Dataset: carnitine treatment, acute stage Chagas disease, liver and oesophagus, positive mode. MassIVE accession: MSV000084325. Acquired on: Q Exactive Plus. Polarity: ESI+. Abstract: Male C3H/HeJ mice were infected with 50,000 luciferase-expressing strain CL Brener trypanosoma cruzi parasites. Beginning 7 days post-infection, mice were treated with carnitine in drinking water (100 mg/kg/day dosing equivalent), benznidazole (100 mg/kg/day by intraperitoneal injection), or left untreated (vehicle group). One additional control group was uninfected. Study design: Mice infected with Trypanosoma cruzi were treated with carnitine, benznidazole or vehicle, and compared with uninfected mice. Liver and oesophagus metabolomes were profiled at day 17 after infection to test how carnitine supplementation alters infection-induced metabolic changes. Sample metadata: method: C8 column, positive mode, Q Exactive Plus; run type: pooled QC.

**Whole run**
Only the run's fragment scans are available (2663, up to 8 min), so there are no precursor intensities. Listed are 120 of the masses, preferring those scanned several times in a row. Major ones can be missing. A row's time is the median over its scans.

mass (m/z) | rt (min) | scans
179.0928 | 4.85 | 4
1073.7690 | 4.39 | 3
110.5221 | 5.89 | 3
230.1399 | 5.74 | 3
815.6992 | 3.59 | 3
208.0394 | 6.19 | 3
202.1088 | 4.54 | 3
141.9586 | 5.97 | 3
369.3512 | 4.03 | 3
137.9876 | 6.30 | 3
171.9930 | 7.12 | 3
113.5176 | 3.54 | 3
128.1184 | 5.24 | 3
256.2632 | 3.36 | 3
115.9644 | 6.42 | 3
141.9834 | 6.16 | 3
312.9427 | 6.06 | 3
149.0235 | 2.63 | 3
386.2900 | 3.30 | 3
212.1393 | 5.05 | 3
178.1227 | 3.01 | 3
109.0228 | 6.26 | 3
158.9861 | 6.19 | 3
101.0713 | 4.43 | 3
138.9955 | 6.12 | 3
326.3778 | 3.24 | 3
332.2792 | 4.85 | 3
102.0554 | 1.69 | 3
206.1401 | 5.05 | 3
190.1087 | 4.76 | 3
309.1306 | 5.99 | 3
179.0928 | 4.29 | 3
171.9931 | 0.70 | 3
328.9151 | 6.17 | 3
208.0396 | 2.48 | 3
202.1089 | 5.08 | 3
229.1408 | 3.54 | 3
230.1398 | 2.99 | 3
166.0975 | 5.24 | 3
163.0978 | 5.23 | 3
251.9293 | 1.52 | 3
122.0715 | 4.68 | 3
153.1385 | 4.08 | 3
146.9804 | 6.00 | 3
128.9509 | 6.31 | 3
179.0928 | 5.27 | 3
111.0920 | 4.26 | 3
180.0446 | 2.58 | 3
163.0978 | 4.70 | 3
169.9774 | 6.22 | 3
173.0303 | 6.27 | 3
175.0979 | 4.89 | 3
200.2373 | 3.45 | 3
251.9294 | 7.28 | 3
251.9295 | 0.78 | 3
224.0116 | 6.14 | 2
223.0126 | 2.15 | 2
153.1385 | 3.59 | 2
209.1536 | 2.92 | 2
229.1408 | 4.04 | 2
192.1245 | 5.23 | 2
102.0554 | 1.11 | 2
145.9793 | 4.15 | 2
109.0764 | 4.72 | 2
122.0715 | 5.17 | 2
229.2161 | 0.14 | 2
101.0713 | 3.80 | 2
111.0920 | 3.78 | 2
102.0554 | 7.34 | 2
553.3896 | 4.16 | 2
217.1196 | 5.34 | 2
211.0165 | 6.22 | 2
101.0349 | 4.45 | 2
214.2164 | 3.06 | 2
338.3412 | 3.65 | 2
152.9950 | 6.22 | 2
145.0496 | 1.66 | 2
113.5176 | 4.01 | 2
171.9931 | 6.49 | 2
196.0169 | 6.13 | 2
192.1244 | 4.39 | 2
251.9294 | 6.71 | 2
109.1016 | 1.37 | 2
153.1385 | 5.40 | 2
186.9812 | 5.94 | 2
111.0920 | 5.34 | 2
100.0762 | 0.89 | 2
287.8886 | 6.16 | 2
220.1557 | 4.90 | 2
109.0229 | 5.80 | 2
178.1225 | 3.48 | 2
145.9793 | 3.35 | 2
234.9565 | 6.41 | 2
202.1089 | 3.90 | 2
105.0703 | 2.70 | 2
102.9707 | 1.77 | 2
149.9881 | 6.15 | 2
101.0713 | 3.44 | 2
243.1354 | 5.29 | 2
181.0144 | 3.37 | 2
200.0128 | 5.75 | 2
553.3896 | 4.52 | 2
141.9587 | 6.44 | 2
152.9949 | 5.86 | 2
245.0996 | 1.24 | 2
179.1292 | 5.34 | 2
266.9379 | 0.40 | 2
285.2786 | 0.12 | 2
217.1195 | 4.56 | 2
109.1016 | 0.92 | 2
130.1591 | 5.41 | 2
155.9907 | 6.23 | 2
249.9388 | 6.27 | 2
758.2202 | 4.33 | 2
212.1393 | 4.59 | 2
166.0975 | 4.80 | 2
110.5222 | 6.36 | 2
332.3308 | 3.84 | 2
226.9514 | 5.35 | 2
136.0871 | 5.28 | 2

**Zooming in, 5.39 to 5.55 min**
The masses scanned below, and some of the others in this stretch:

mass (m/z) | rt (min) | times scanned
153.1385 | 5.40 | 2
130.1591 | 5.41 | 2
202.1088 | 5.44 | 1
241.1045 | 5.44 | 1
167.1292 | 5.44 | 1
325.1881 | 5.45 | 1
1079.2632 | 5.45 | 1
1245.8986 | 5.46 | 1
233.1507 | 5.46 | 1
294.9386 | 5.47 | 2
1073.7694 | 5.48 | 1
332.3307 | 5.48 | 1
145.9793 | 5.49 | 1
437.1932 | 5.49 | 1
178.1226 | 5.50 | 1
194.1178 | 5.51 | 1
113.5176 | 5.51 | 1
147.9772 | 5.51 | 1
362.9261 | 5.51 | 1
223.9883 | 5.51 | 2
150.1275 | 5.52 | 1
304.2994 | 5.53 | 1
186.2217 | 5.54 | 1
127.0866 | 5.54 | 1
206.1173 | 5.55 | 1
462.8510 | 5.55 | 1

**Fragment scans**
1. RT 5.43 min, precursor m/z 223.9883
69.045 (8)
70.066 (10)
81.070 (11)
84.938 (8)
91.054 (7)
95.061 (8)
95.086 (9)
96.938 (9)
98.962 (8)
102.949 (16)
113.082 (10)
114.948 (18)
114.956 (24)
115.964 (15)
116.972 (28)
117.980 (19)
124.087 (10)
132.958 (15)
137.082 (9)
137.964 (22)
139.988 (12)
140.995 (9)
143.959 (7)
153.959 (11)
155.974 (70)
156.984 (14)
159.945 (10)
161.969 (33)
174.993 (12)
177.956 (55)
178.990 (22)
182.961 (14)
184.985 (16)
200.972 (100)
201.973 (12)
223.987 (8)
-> Reads as inorganic or metal-containing ion. Estimated probability 0.65.

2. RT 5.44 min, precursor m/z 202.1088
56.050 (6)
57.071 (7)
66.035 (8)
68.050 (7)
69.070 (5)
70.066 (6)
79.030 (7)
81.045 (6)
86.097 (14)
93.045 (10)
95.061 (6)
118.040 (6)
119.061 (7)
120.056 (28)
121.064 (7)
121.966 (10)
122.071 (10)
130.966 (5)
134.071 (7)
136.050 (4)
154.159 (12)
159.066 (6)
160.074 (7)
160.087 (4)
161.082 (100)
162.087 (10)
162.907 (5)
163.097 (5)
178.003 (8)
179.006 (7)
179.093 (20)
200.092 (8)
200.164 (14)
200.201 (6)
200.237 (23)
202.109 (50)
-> Best ion formula, uncertain: C10H12N5+. Estimated probability 0.60.
Peaks:
- 202.109 C10H12N5+ (precursor)
- 163.097 C8H11N4+
- 161.082 C8H9N4+
- 160.087 C9H10N3+
- 159.066 C8H7N4+
- 134.071 C7H8N3+
- 122.071 C6H8N3+
- 120.056 C6H6N3+
- 119.061 C7H7N2+
- 118.040 C6H4N3+
- 95.061 C5H7N2+
- 93.045 C5H5N2+
- 81.045 C4H5N2+
- 79.030 C4H3N2+
- 70.066 C4H8N+
- 69.070 C5H9+
- 68.050 C4H6N+
- 66.035 C4H4N+
- 57.071 C4H9+
- 56.050 C3H6N+

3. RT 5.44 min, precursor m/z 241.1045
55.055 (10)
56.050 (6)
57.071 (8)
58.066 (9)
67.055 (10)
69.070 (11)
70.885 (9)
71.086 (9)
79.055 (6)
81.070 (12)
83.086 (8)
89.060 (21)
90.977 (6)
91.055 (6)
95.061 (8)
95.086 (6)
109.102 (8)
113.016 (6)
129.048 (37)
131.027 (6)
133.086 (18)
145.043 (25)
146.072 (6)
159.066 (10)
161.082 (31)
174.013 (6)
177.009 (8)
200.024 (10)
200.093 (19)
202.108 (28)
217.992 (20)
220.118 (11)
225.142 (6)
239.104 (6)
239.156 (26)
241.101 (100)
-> By mass alone: 133.086 C6H13O3+, 109.102 C8H13+, 95.086 C7H11+, 95.061 C5H7N2+, 91.055 C7H7+, 89.060 C4H9O2+, 83.086 C6H11+, 81.070 C6H9+, 79.055 C6H7+, 71.086 C5H11+, 69.070 C5H9+, 67.055 C5H7+, 57.071 C4H9+, 55.055 C4H7+.

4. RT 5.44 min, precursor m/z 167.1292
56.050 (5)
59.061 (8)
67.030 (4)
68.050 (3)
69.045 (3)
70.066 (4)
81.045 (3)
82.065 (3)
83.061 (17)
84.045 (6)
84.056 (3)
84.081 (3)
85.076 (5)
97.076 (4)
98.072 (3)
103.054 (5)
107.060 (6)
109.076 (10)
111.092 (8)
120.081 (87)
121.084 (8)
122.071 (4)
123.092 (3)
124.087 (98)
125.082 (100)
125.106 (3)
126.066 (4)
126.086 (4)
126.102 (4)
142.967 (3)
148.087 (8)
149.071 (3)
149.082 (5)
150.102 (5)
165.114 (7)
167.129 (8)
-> The ion is C8H15N4+. Estimated probability 0.99.
Peaks:
- 167.129 C8H15N4+ (precursor)
- 150.102 C8H12N3+
- 125.082 C5H9N4+
- 124.087 C6H10N3+
- 122.071 C6H8N3+
- 111.092 C6H11N2+
- 109.076 C6H9N2+
- 107.060 C6H7N2+
- 97.076 C5H9N2+
- 85.076 C4H9N2+
- 83.061 C4H7N2+
- 70.066 C4H8N+
- 59.061 C2H7N2+
- 56.050 C3H6N+

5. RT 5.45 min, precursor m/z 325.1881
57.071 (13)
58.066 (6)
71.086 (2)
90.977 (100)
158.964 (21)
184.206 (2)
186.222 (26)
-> By mass alone: 58.066 C3H8N+, 57.071 C4H9+.

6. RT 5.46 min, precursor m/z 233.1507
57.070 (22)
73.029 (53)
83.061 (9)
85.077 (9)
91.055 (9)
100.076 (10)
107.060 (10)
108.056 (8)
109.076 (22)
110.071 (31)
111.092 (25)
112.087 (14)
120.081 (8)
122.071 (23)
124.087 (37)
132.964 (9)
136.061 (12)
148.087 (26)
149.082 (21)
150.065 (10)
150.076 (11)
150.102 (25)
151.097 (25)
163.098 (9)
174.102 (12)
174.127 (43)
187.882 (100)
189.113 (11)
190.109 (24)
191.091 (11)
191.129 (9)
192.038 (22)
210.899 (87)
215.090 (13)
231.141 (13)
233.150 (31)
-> Best ion formula, uncertain: C11H17N6+. This ion alone may not settle the call.

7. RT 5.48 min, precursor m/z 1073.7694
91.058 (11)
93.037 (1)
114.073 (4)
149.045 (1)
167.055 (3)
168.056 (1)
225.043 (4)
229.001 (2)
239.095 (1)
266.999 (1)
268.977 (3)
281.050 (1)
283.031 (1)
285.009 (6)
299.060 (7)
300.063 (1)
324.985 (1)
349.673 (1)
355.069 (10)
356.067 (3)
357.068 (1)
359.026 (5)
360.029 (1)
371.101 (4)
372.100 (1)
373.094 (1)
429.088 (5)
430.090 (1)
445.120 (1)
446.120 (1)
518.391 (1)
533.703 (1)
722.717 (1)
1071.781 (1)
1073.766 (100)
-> Reads as siloxane background ion. Estimated probability 0.95.

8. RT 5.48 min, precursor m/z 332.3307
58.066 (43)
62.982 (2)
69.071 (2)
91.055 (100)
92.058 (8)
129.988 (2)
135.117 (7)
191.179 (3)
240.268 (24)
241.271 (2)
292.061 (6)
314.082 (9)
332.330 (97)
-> Tentatively Benzyl-dimethyl-tetradecylammonium, CCCCCCCCCCCCCC[N+](C)(C)Cc1ccccc1 or a related isomer (C23H42N, [M]+). Estimated probability 0.60. Likely class: Benzene and substituted derivatives.
Peaks:
- 332.330 C23H42N+ (precursor)
- 240.268 C16H34N+
- 135.117 C10H15+
- 91.055 C7H7+
- 58.066 C3H8N+

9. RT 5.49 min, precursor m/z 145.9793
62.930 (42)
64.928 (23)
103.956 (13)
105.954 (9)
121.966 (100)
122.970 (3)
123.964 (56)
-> Reads as inorganic or metal-containing ion. Estimated probability 0.80.

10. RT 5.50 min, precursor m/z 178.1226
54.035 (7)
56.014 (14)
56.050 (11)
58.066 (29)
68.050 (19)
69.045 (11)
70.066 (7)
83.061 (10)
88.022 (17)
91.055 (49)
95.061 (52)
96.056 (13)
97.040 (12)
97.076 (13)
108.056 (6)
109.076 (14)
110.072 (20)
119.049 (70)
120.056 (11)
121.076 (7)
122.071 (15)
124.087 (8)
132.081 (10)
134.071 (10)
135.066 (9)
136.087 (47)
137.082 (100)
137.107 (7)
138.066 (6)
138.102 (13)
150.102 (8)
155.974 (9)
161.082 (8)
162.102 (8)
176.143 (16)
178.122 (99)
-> The ion is C11H16NO+.

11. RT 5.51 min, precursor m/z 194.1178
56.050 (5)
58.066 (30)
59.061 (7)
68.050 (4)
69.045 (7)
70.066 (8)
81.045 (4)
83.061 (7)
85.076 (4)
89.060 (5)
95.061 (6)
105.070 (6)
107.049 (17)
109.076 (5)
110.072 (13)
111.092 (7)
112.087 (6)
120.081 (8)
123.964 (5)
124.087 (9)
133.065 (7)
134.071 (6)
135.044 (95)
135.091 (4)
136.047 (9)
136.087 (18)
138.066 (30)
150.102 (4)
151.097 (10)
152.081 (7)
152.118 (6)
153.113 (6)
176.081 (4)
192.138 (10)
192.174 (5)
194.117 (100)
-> Ion C11H16NO2+, likely [M+H]+ of C11H15NO2; structure open. Estimated probability 0.82.
Peaks:
- 194.117 C11H16NO2+ (precursor)
- 135.044 C8H7O2+
- 133.065 C9H9O+
- 120.081 C8H10N+
- 107.049 C7H7O+
- 105.070 C8H9+
- 70.066 C4H8N+
- 68.050 C4H6N+
- 58.066 C3H8N+
- 56.050 C3H6N+

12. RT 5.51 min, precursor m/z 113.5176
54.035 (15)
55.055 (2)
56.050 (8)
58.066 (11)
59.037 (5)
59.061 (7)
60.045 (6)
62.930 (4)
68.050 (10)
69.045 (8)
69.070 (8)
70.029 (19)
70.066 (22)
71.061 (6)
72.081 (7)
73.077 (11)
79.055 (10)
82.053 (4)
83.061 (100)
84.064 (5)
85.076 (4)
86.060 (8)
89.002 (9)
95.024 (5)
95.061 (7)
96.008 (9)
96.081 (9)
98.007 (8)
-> Unassigned.

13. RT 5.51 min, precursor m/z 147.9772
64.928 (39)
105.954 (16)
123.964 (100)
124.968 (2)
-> Reads as inorganic or metal-containing ion. Estimated probability 0.80.

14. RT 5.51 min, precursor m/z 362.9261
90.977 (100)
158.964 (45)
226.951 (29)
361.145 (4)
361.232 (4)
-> Reads as salt cluster ion. Estimated probability 0.80.

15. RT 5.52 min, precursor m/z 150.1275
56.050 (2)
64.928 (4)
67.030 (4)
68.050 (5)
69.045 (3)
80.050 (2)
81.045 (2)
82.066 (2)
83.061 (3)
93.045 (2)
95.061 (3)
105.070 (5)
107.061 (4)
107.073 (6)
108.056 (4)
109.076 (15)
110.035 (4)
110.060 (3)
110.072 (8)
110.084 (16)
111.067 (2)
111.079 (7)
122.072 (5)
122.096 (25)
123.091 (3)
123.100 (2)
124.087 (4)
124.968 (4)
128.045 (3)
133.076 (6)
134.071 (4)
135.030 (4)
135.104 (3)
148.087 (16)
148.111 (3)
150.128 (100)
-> The ion is C10H16N+.

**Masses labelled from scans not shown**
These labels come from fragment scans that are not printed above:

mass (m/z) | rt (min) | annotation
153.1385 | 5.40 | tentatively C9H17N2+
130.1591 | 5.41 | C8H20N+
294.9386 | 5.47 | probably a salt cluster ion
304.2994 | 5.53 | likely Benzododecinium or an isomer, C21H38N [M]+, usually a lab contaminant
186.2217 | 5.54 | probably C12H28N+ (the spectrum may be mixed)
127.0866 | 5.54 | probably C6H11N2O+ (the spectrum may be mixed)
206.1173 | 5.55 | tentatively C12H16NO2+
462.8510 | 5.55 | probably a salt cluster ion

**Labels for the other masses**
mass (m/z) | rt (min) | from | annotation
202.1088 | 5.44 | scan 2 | tentatively C10H12N5+
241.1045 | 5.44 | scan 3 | unknown
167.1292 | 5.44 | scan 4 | C8H15N4+
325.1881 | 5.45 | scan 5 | unknown
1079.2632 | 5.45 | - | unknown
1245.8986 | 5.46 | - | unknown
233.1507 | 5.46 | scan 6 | tentatively C11H17N6+
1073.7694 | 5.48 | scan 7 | probably a siloxane background ion
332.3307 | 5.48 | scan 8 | tentatively Benzyl-dimethyl-tetradecylammonium or an isomer, C23H42N [M]+, usually a lab contaminant
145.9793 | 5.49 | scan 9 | probably an inorganic or metal-containing ion
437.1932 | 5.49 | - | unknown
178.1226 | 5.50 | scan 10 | probably C11H16NO+
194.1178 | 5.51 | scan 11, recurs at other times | probably C11H15NO2 [M+H]+ (perhaps background, or a peak's tail)
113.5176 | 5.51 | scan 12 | unknown
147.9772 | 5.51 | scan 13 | probably an inorganic or metal-containing ion
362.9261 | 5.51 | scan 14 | probably a salt cluster ion
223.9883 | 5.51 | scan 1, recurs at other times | probably an inorganic or metal-containing ion (perhaps background, or a peak's tail)
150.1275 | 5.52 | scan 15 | probably C10H16N+